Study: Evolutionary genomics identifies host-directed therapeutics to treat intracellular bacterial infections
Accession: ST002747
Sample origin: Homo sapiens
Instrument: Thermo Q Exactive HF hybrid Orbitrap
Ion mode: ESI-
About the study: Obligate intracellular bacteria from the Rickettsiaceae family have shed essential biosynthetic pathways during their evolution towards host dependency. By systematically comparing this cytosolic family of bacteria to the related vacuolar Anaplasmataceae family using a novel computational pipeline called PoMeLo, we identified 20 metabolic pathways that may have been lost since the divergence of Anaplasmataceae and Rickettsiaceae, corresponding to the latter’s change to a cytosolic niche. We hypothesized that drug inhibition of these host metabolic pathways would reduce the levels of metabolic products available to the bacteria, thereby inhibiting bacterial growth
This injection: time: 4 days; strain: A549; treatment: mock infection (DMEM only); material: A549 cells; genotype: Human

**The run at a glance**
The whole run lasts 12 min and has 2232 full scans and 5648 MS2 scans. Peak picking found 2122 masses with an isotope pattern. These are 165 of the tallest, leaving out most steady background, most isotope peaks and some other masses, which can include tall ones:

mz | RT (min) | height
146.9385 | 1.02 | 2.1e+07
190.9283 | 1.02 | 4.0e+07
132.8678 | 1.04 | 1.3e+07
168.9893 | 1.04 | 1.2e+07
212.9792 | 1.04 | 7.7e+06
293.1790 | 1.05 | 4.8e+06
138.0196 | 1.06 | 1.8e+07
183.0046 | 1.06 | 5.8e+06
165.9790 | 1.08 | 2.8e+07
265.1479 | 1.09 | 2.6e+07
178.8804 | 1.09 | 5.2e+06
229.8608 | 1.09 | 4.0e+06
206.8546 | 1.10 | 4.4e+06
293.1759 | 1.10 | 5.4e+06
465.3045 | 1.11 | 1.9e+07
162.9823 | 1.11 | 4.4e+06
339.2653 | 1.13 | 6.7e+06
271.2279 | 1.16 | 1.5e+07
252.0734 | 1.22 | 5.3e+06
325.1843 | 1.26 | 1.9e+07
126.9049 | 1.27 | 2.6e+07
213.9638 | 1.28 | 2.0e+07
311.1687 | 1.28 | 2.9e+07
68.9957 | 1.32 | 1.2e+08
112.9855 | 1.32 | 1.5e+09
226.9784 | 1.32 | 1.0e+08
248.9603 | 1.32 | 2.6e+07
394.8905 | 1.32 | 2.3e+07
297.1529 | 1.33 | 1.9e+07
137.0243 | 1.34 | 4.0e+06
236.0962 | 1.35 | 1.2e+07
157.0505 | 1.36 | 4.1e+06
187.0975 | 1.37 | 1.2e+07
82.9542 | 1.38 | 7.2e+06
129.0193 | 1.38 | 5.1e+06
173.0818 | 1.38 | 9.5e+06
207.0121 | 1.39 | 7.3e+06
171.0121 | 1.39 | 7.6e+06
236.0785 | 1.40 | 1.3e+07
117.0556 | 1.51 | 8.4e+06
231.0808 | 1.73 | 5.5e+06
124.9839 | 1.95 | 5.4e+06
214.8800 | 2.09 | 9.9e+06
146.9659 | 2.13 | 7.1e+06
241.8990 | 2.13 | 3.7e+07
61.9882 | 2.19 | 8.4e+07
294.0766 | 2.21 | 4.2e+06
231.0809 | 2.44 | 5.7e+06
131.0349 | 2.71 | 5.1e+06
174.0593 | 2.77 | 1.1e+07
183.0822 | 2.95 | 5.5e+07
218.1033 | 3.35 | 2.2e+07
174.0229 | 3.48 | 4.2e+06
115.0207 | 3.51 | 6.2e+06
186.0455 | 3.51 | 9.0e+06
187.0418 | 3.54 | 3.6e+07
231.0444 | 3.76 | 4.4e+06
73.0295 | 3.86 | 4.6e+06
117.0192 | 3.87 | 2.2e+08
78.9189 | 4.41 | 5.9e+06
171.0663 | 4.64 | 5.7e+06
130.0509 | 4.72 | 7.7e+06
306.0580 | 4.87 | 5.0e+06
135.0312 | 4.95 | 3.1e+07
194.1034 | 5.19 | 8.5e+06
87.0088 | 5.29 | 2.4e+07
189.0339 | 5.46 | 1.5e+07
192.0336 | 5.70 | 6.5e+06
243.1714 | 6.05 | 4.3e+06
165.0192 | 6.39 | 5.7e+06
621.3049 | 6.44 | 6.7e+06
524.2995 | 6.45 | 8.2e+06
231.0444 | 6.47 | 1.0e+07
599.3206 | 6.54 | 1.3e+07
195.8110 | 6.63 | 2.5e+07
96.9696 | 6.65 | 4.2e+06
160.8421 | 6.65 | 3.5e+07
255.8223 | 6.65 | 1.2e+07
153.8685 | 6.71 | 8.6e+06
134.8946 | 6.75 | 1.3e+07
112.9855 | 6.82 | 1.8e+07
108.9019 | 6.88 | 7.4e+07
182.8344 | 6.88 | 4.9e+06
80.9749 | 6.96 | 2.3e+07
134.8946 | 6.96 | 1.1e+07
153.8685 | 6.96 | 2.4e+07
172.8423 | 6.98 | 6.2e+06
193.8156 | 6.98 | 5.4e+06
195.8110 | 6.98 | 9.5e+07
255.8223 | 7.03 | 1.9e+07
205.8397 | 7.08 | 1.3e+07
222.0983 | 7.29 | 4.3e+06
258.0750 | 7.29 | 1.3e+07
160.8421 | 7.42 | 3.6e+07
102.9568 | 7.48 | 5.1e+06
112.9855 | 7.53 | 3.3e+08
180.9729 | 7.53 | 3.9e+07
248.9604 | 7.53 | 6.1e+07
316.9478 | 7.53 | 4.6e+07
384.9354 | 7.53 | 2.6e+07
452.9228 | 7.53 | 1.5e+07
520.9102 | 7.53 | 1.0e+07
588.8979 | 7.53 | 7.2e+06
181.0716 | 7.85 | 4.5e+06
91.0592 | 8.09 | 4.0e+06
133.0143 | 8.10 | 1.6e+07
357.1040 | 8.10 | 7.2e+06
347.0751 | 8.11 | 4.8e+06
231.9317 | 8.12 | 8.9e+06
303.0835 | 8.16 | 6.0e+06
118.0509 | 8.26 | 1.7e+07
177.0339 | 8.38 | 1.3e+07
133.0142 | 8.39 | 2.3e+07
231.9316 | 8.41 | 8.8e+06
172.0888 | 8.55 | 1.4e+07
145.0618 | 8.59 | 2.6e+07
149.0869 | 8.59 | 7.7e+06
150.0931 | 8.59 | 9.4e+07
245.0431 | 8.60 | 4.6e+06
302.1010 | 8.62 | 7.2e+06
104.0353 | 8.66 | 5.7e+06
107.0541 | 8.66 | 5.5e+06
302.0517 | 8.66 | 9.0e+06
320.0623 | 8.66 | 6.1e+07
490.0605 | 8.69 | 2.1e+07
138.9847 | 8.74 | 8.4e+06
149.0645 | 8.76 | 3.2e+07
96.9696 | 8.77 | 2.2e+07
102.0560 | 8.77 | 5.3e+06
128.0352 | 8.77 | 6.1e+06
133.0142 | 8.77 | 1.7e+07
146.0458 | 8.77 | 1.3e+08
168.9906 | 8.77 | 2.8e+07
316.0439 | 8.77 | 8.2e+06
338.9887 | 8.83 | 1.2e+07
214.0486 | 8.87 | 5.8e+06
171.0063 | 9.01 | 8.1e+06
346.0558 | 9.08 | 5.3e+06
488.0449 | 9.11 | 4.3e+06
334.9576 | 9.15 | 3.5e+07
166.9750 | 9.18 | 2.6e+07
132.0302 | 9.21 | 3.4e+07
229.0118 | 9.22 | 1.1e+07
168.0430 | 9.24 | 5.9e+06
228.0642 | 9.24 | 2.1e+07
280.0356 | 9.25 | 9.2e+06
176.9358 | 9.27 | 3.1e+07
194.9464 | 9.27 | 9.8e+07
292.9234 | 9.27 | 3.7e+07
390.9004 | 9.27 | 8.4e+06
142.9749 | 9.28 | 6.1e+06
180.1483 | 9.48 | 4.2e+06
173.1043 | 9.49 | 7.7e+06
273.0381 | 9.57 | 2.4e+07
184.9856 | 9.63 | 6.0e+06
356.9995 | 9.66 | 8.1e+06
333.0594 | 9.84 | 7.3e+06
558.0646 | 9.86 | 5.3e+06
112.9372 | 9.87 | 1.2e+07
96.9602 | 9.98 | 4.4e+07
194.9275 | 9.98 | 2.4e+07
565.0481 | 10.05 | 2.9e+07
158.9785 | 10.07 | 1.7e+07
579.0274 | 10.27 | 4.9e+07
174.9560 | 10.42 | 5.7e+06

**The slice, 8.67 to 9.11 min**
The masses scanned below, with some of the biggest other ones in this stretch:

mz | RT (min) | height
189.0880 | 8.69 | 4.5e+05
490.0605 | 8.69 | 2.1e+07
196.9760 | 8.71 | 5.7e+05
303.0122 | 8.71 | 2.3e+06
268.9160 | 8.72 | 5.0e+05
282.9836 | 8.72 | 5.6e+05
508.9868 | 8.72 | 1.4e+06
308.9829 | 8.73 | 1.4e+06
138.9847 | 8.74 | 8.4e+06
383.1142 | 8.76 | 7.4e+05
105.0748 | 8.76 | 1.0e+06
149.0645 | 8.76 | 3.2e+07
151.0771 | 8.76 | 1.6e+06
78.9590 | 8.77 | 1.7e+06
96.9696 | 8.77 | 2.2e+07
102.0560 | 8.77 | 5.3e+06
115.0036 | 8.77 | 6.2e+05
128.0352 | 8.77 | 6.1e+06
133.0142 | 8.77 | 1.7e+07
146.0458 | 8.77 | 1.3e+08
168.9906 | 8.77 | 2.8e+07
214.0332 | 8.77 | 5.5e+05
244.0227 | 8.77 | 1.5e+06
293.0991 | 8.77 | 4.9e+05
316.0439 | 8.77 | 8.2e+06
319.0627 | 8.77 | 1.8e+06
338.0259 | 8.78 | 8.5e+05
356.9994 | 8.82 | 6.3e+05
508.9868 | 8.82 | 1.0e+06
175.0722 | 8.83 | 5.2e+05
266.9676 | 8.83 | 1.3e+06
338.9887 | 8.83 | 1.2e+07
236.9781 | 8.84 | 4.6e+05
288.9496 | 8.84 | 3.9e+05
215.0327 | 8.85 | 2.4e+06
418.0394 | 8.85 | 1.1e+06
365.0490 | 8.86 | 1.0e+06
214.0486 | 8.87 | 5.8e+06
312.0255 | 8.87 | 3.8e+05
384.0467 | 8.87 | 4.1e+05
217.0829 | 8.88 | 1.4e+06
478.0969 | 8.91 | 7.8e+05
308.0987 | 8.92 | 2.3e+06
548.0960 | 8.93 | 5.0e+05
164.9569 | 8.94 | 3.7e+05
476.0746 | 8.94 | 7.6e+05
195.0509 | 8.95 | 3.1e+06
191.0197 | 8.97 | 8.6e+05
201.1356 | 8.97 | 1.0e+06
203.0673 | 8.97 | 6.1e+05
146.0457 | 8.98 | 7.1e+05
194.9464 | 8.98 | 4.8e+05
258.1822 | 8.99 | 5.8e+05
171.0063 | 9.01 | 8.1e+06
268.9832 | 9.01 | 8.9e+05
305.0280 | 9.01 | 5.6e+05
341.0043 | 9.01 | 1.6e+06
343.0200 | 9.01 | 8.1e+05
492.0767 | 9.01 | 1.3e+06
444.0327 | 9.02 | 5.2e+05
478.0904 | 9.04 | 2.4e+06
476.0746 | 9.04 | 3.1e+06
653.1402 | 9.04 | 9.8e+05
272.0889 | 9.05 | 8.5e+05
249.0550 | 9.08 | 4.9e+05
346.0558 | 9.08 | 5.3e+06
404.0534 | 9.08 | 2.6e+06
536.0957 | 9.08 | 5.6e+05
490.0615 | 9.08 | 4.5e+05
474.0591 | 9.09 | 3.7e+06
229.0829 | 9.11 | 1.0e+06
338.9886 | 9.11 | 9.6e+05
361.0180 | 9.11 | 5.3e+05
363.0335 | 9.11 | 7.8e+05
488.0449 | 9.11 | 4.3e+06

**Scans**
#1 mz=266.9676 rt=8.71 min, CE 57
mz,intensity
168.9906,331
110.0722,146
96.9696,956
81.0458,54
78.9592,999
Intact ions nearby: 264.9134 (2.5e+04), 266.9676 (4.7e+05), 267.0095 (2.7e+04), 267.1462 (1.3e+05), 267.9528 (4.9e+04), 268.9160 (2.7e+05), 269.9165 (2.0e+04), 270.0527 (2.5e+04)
Reads as inorganic or metal-containing ion. Estimated probability 0.80.

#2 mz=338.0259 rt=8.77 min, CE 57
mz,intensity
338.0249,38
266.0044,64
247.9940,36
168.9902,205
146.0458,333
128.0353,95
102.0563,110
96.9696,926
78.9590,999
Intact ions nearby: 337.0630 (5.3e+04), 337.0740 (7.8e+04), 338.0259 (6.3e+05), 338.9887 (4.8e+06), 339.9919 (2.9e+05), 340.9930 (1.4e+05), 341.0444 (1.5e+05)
C8H14NNaO10P-; most likely C8H16NO10P as [M+Na-2H]-. No structure assigned. Another ion of the same compound would help confirm this. Estimated probability 0.92.
Fragment ions:
- 338.0249 C8H14NNaO10P- precursor
- 266.0044 C5H10NNaO8P- (C3H4O2 lost)
- 146.0458 C5H8NO4-
- 128.0353 C5H6NO3-
- 102.0563 C4H8NO2-
- 96.9696 H2O4P-
- 78.9590 O3P-

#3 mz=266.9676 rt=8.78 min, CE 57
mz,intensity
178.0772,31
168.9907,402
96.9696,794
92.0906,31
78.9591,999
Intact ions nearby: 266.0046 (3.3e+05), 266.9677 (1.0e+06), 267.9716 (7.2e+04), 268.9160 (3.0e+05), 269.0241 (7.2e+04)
Reads as inorganic or metal-containing ion. Estimated probability 0.80.

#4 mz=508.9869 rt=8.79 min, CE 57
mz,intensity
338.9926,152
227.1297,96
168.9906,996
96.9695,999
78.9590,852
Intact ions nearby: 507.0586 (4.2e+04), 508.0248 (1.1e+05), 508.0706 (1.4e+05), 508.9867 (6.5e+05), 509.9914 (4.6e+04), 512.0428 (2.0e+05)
Reads as inorganic or metal-containing ion. Estimated probability 0.80.

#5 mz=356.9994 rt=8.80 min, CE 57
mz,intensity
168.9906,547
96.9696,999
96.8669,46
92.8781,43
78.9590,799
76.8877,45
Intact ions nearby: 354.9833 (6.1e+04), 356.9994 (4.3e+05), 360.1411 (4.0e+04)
Composition C6H15O13P2-; not identified further. Another ion of the same compound would help confirm this. Estimated probability 0.97.
Fragment ions:
- 168.9906 C3H6O6P-
- 96.9696 H2O4P-
- 78.9590 O3P-

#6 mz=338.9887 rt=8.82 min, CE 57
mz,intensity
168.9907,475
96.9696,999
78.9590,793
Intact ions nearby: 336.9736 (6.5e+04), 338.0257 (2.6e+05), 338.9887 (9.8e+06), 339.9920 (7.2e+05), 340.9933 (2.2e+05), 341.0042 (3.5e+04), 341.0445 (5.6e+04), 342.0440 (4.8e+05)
Composition C6H13O12P2-; not identified further. Estimated probability 1.00.
Fragment ions:
- 168.9907 C3H6O6P-
- 96.9696 H2O4P-
- 78.9590 O3P-

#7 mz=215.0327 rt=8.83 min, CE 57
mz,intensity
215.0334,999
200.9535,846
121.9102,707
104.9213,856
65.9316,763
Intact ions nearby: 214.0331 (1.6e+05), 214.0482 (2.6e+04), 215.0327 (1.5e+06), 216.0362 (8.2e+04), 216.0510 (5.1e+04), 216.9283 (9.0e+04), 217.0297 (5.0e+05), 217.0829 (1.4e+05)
Ion formula probably C5H12O7P-. Some main peaks are unassigned, so the spectrum may be mixed.

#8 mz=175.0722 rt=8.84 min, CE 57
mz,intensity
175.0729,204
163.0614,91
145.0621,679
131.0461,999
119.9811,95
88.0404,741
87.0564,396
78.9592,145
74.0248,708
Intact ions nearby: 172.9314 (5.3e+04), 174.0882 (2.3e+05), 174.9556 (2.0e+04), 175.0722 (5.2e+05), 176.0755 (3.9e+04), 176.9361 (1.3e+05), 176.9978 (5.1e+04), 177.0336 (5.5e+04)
C6H11N2O4-; most likely C6H12N2O4 as [M-H]-. No structure assigned. Estimated probability 0.99. Class: Carboxylic acids and derivatives.
Candidates for C6H12N2O4 [M-H]-, with the chance of each:
- 43% H-Thr-Gly-OH, CC(O)C(N)C(=O)NCC(=O)O
- 7% H-ser-ala-oh, CC(NC(=O)C(N)CO)C(=O)O
- 6% Glycyl-dl-threonine, CC(O)C(NC(=O)CN)C(=O)O
- 44% none of these
Fragment ions:
- 175.0729 C6H11N2O4- precursor
- 145.0621 C5H9N2O3- (CH2O lost)
- 131.0461 C4H7N2O3- (C2H4O lost)
- 88.0404 C3H6NO2- (C3H5NO2 lost)
- 87.0564 C3H7N2O- (C3H4O3 lost)
- 74.0248 C2H4NO2-

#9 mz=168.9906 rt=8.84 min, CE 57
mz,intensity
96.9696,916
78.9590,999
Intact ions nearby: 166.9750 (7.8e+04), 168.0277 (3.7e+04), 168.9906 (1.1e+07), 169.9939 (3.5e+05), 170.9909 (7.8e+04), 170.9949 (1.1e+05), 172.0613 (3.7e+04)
[M-H]- of C3H7O6P; best candidate, uncertain: Glyceraldehyde 3-phosphate, O=CC(O)COP(=O)(O)O. Estimated probability 0.61.
Candidates for C3H7O6P [M-H]-, with the chance of each:
- 61% Glyceraldehyde 3-phosphate, O=CC(O)COP(=O)(O)O
- 39% none of these
Fragment ions:
- 96.9696 H2O4P- (C3H4O2 lost)
- 78.9590 O3P- (C3H6O3 lost)

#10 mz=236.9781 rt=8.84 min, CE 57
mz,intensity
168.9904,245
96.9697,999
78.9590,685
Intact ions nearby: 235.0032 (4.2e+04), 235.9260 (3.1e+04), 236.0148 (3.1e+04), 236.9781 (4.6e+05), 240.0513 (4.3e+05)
[M-H+HCOONa]- of C3H7O6P; best candidate, uncertain: Glyceraldehyde 3-phosphate, O=CC(O)COP(=O)(O)O. Another ion of the same compound would help confirm this. Estimated probability 0.57.
Fragment ions:
- 168.9904 C3H6O6P- (CHNaO2 lost)
- 96.9697 H2O4P-
- 78.9590 O3P-

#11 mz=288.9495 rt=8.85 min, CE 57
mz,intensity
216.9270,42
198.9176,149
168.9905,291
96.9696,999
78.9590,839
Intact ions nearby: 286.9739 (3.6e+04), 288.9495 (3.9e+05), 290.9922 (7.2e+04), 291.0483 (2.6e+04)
Ion formula probably C9H7O5P2S-.

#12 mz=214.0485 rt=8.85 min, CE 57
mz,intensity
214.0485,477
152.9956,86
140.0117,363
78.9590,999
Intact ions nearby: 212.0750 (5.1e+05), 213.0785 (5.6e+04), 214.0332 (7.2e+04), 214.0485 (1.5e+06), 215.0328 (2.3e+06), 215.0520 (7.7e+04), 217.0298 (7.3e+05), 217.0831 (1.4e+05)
Composition C5H13NO6P-; not identified further. Estimated probability 1.00. Class: Glycerophospholipids.
Fragment ions:
- 214.0485 C5H13NO6P- precursor
- 152.9956 C3H6O5P- (C2H7NO lost)
- 140.0117 C2H7NO4P- (C3H6O2 lost)
- 78.9590 O3P-

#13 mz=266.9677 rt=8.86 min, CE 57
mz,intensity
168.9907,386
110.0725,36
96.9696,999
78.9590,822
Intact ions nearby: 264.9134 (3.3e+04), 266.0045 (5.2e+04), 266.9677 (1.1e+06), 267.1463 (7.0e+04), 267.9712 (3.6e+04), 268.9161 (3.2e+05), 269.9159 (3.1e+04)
Reads as inorganic or metal-containing ion. Estimated probability 0.80.

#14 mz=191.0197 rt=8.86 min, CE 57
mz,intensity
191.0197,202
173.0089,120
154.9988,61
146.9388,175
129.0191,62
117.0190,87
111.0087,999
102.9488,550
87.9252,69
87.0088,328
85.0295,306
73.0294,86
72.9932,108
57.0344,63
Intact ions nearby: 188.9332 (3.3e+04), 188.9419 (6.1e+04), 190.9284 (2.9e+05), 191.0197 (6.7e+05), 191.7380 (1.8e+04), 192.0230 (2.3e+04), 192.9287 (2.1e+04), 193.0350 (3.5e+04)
C6H7O7-; most likely C6H8O7 as [M-H]-. No structure assigned. Estimated probability 1.00. Class: Carboxylic acids and derivatives.
Candidates for C6H8O7 [M-H]-, with the chance of each:
- 28% Citric acid, O=C(O)CC(O)(CC(=O)O)C(=O)O
- 14% Isocitric acid, O=C(O)CC(C(=O)O)C(O)C(=O)O
- 3% 2-(dioxiran-3-ylmethyl)-2-hydroxybutanedioic acid, O=C(O)CC(O)(CC1OO1)C(=O)O
- 55% none of these
Fragment ions:
- 191.0197 C6H7O7- precursor
- 173.0089 C6H5O6- (H2O lost)
- 129.0191 C5H5O4- (CH2O3 lost)
- 117.0190 C4H5O4- (C2H2O3 lost)
- 111.0087 C5H3O3- (CH4O4 lost)
- 87.0088 C3H3O3-
- 85.0295 C4H5O2-
- 73.0294 C3H5O2-
- 72.9932 C2HO3-
- 57.0344 C3H5O-

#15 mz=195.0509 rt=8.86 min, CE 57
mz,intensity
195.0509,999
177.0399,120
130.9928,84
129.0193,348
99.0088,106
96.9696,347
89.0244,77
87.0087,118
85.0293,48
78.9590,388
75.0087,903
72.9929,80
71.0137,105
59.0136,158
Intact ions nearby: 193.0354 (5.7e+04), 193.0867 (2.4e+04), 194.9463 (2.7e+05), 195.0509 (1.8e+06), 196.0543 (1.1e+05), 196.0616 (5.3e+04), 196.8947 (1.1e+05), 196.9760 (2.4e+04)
Likely Gluconic acid, O=C(O)C(O)C(O)C(O)C(O)CO or a close isomer (C6H12O7, [M-H]-). Estimated probability 0.78. Class: Organooxygen compounds.
Fragment ions:
- 195.0509 C6H11O7- precursor
- 177.0399 C6H9O6- (H2O lost)
- 129.0193 C5H5O4-
- 99.0088 C4H3O3-
- 89.0244 C3H5O3-
- 87.0087 C3H3O3-
- 85.0293 C4H5O2-
- 75.0087 C2H3O3-
- 72.9929 C2HO3-
- 71.0137 C3H3O2-
- 59.0136 C2H3O2-

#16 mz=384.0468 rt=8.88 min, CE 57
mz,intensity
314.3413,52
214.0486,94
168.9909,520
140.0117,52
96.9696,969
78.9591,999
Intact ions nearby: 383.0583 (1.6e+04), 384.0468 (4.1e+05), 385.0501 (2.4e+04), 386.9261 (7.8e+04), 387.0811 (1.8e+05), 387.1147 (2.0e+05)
Reads as inorganic or metal-containing ion. Estimated probability 0.80.

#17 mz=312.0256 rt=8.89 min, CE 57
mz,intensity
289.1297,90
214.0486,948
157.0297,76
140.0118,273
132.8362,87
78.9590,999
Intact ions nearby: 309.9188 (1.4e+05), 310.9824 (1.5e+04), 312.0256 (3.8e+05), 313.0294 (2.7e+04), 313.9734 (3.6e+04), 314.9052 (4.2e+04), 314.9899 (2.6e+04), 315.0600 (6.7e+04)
Ranked ion formulas (unconfirmed): C5H16NO10P2- 0.81. Assuming C5H16NO10P2-: fragments: 214.0486 C5H13NO6P-, 140.0118 C2H7NO4P-, 78.9590 O3P-. Precursor loses H3PO4 to 214.0486.

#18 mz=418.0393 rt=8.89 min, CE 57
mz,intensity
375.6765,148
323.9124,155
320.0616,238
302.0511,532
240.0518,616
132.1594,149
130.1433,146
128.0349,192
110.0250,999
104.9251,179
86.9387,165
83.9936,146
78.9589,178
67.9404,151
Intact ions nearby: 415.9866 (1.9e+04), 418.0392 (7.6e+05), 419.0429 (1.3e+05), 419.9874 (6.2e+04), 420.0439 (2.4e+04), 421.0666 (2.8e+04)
Precursor loses H3PO4 to 320.0616.

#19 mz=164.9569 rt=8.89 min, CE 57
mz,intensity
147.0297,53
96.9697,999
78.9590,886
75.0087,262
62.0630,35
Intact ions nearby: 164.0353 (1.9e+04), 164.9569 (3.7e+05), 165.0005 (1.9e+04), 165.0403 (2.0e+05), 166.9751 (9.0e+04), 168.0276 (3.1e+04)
Not annotated.

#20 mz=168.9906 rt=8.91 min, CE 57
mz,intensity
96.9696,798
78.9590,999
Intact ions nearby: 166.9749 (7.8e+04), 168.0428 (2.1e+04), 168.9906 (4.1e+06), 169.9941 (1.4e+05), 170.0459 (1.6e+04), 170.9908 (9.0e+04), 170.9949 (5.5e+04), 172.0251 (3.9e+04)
[M-H]- of C3H7O6P; best candidate, uncertain: Glyceraldehyde 3-phosphate, O=CC(O)COP(=O)(O)O. Estimated probability 0.61.
Candidates for C3H7O6P [M-H]-, with the chance of each:
- 61% Glyceraldehyde 3-phosphate, O=CC(O)COP(=O)(O)O
- 39% none of these
Fragment ions:
- 96.9696 H2O4P- (C3H4O2 lost)
- 78.9590 O3P- (C3H6O3 lost)

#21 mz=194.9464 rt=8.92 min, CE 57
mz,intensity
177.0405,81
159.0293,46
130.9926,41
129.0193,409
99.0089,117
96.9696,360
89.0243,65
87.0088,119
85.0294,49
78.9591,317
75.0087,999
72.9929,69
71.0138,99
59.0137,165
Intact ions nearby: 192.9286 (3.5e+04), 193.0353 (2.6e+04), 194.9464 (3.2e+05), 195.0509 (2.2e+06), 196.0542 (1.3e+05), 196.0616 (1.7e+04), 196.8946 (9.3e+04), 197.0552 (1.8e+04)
Probably not a sample metabolite as such: salt cluster ion, C2H5O6PK-. Estimated probability 0.97. The spectrum may be mixed.

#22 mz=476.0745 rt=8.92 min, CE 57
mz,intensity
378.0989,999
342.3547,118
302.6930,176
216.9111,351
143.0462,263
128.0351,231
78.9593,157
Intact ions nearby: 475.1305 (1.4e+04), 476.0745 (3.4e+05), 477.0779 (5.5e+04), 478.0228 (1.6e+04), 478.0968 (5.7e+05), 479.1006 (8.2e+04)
Unassigned.

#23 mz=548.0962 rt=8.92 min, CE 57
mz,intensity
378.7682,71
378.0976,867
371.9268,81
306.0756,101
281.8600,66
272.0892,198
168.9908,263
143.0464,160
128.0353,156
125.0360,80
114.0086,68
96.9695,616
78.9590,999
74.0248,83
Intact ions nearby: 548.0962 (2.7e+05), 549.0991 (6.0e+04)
Not annotated.

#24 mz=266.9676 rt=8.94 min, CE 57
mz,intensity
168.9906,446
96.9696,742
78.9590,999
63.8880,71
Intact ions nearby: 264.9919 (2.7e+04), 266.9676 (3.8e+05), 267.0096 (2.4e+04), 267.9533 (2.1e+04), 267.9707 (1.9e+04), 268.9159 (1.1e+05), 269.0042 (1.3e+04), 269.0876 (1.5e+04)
Reads as inorganic or metal-containing ion. Estimated probability 0.80.

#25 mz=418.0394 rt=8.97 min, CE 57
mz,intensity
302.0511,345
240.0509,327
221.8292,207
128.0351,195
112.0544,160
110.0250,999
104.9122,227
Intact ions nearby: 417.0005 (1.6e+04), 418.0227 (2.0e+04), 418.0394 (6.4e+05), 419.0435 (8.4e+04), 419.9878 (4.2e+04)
No annotation.

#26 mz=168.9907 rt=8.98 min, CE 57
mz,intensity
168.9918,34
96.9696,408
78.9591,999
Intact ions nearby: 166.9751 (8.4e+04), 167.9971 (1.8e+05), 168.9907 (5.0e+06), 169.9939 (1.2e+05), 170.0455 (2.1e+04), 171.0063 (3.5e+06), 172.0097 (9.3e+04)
Likely Glyceraldehyde 3-phosphate, O=CC(O)COP(=O)(O)O (C3H7O6P, [M-H]-). Estimated probability 0.71.
Candidates for C3H7O6P [M-H]-, with the chance of each:
- 71% Glyceraldehyde 3-phosphate, O=CC(O)COP(=O)(O)O
- 29% none of these
Fragment ions:
- 168.9918 C3H6O6P- precursor
- 96.9696 H2O4P- dihydrogen phosphate
- 78.9591 O3P- metaphosphate

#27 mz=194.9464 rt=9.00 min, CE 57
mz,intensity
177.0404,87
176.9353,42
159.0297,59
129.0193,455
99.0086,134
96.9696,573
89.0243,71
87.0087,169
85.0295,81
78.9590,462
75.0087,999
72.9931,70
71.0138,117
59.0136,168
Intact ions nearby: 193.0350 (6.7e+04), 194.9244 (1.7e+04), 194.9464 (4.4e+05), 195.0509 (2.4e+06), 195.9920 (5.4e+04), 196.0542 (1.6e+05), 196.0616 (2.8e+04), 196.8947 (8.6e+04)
Probably not a sample metabolite as such: salt cluster ion, C2H5O6PK-. Estimated probability 0.97. The spectrum may be mixed.

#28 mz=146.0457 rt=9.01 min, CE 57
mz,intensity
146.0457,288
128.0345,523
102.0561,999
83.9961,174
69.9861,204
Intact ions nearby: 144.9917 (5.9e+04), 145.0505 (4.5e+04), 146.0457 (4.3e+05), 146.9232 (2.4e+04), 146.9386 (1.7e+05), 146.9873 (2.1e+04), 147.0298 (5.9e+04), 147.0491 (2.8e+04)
Likely glutamic acid, NC(CCC(=O)O)C(=O)O (C5H9NO4, [M-H]-). Estimated probability 0.88.
Candidates for C5H9NO4 [M-H]-, with the chance of each:
- 88% glutamic acid, NC(CCC(=O)O)C(=O)O
- 12% none of these
Fragment ions:
- 146.0457 C5H8NO4- precursor
- 128.0345 C5H6NO3- (H2O lost)
- 102.0561 C4H8NO2- (CO2 lost)

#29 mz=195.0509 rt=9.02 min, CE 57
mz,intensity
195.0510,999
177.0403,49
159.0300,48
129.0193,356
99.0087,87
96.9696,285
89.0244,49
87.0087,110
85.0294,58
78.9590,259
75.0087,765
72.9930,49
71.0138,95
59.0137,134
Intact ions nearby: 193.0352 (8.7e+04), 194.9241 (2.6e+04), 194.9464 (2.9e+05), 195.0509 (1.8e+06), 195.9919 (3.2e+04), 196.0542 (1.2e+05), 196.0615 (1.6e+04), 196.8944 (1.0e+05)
Likely Gluconic acid, O=C(O)C(O)C(O)C(O)C(O)CO or a close isomer (C6H12O7, [M-H]-). Estimated probability 0.78. Class: Organooxygen compounds.
Fragment ions:
- 195.0510 C6H11O7- precursor
- 177.0403 C6H9O6- (H2O lost)
- 159.0300 C6H7O5- (2 H2O lost)
- 129.0193 C5H5O4-
- 99.0087 C4H3O3-
- 89.0244 C3H5O3-
- 87.0087 C3H3O3-
- 85.0294 C4H5O2-
- 75.0087 C2H3O3-
- 72.9930 C2HO3-
- 71.0138 C3H3O2-
- 59.0137 C2H3O2-

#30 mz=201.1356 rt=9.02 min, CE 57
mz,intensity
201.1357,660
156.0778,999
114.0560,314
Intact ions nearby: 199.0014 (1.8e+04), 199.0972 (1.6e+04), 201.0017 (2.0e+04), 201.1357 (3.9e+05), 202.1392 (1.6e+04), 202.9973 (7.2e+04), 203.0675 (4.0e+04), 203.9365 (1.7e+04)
C8H17N4O2-; most likely C8H18N4O2 as [M-H]-. No structure assigned. Estimated probability 1.00. Class: Carboxylic acids and derivatives.
Candidates for C8H18N4O2 [M-H]-, with the chance of each:
- 14% N,N-dimethylarginine, [H]N=C(NCCCC(N)C(=O)O)N(C)C
- 86% none of these
Fragment ions:
- 201.1357 C8H17N4O2- precursor
- 156.0778 C6H10N3O2- (C2H7N lost)
- 114.0560 C5H8NO2- (C3H9N3 lost)

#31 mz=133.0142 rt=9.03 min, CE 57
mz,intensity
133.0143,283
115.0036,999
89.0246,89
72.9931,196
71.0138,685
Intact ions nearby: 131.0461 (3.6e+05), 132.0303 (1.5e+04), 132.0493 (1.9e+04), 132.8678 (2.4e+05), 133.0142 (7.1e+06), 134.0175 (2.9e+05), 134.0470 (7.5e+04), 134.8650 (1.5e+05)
Composition C4H5O5-; not identified further. Estimated probability 1.00. Class: Hydroxy acids and derivatives.
Fragment ions:
- 133.0143 C4H5O5- precursor
- 115.0036 C4H3O4- (H2O lost)
- 89.0246 C3H5O3- (CO2 lost)
- 72.9931 C2HO3- (C2H4O2 lost)
- 71.0138 C3H3O2- (CH2O3 lost)

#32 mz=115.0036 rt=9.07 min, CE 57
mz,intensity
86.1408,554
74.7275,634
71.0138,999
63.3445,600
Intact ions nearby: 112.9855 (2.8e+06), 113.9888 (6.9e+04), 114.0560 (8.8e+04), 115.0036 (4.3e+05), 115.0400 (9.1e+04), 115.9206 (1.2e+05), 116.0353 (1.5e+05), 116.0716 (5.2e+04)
Composition C4H3O4-; not identified further. Another ion of the same compound would help confirm this. Some main peaks are unassigned, so the spectrum may be mixed.

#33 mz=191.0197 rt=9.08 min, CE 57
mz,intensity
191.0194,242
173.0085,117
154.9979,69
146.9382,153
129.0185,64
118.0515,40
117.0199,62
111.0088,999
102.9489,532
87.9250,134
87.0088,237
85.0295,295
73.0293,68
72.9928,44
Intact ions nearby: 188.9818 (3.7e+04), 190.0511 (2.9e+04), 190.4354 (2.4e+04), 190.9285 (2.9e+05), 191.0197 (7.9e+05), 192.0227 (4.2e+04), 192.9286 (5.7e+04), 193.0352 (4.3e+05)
C6H7O7-; most likely C6H8O7 as [M-H]-. No structure assigned. Estimated probability 1.00. Class: Carboxylic acids and derivatives.
Candidates for C6H8O7 [M-H]-, with the chance of each:
- 28% Citric acid, O=C(O)CC(O)(CC(=O)O)C(=O)O
- 14% Isocitric acid, O=C(O)CC(C(=O)O)C(O)C(=O)O
- 3% 2-(dioxiran-3-ylmethyl)-2-hydroxybutanedioic acid, O=C(O)CC(O)(CC1OO1)C(=O)O
- 55% none of these
Fragment ions:
- 191.0194 C6H7O7- precursor
- 173.0085 C6H5O6- (H2O lost)
- 129.0185 C5H5O4- (CH2O3 lost)
- 117.0199 C4H5O4- (C2H2O3 lost)
- 111.0088 C5H3O3- (CH4O4 lost)
- 87.0088 C3H3O3-
- 85.0295 C4H5O2-
- 73.0293 C3H5O2-
- 72.9928 C2HO3-

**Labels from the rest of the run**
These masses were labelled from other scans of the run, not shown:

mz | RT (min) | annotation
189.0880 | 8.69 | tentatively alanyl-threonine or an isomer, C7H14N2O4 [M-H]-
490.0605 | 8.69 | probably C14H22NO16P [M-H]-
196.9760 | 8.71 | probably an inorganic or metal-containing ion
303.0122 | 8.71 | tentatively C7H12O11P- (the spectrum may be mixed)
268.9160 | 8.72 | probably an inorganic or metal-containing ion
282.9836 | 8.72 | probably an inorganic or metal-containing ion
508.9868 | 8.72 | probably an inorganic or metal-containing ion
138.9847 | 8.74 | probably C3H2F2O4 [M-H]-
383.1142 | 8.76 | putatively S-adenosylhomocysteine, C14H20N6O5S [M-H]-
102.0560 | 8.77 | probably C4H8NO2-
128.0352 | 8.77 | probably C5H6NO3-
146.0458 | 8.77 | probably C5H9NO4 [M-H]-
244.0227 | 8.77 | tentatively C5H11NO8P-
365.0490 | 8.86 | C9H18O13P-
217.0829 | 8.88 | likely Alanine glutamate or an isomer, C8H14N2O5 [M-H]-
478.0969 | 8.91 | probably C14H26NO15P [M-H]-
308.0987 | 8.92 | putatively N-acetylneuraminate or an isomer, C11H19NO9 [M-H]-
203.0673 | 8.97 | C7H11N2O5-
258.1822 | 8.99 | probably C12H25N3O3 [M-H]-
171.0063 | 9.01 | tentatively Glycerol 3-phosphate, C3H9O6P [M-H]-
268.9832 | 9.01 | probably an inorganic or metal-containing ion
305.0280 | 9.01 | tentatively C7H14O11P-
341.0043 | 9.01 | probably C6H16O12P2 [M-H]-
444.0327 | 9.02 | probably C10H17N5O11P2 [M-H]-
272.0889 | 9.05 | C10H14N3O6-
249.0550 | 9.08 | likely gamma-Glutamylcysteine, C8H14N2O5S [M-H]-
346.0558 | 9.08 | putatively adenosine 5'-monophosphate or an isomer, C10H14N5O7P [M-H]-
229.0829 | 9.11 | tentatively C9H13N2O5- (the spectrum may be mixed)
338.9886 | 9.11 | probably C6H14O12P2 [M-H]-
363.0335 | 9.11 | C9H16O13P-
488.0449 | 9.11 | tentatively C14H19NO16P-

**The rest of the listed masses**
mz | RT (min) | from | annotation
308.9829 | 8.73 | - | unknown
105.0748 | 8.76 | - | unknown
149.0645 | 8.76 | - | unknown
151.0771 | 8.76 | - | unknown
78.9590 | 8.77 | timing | probably an in-source fragment of the molecule that gives 168.9906 (likely Glyceraldehyde 3-phosphate)
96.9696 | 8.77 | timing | probably an in-source fragment of the molecule that gives 168.9906 (likely Glyceraldehyde 3-phosphate)
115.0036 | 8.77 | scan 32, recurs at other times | probably C4H3O4- (the spectrum may be mixed) (perhaps background, or a peak's tail)
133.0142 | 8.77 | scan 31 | C4H5O5-
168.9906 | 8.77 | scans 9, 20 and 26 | likely Glyceraldehyde 3-phosphate, C3H7O6P [M-H]-
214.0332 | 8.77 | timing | probably [M-H+HCOONa]- of the molecule that gives 146.0458 (C5H9NO4)
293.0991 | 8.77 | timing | probably [2M-H]- of the molecule that gives 146.0458 (C5H9NO4)
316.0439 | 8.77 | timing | probably [M-H]- of the molecule that gives 338.0259 (C8H16NO10P)
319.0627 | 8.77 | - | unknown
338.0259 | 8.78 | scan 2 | probably C8H16NO10P [M+Na-2H]-
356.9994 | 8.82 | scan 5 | probably C6H15O13P2-
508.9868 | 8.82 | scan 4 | probably an inorganic or metal-containing ion
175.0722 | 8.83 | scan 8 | probably C6H12N2O4 [M-H]-
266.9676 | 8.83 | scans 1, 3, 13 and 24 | probably an inorganic or metal-containing ion
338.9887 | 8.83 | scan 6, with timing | probably [2M-H]- of the molecule that gives 236.9781 (tentatively Glyceraldehyde 3-phosphate)
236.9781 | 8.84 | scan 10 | tentatively Glyceraldehyde 3-phosphate, C3H7O6P [M-H+HCOONa]-
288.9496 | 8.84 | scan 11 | tentatively C9H7O5P2S-
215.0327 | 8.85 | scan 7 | tentatively C5H12O7P- (the spectrum may be mixed)
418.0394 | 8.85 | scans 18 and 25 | unknown
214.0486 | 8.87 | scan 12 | C5H13NO6P-
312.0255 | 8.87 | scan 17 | unknown
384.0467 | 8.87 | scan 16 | probably an inorganic or metal-containing ion
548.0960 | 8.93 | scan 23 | unknown
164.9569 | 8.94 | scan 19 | unknown
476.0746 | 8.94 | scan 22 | unknown
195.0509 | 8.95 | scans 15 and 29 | likely Gluconic acid or an isomer, C6H12O7 [M-H]-
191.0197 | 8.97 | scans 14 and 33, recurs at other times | probably C6H8O7 [M-H]- (perhaps background, or a peak's tail)
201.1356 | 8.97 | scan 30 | probably C8H18N4O2 [M-H]-
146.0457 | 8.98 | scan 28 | likely glutamic acid, C5H9NO4 [M-H]-
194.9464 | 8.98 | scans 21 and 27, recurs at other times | probably a salt cluster ion (perhaps background, or a peak's tail)
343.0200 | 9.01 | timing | probably [2M-H]- of the molecule that gives 171.0063 (tentatively Glycerol 3-phosphate)
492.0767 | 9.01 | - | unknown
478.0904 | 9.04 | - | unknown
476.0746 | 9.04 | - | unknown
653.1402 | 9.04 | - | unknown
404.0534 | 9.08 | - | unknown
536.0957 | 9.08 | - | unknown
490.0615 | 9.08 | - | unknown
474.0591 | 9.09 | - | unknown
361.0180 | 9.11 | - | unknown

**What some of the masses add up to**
- At 8.77 min, 3 masses probably come from one molecule, likely Glyceraldehyde 3-phosphate (C3H7O6P): 168.9906 [M-H]-, 78.9590 fragment and 96.9696 fragment.
- At 8.77 min, 3 masses probably come from one molecule, C5H9NO4: 146.0458 [M-H]-, 214.0332 [M-H+HCOONa]- and 293.0991 [2M-H]-.
- At 8.78 min, 2 masses probably come from one molecule, C8H16NO10P: 338.0259 [M+Na-2H]- and 316.0439 [M-H]-.
- At 8.84 min, 2 masses probably come from one molecule, tentatively Glyceraldehyde 3-phosphate (C3H7O6P): 236.9781 [M-H+HCOONa]- and 338.9887 [2M-H]-.
- At 9.01 min, 2 masses probably come from one molecule, tentatively Glycerol 3-phosphate (C3H9O6P): 171.0063 [M-H]- and 343.0200 [2M-H]-.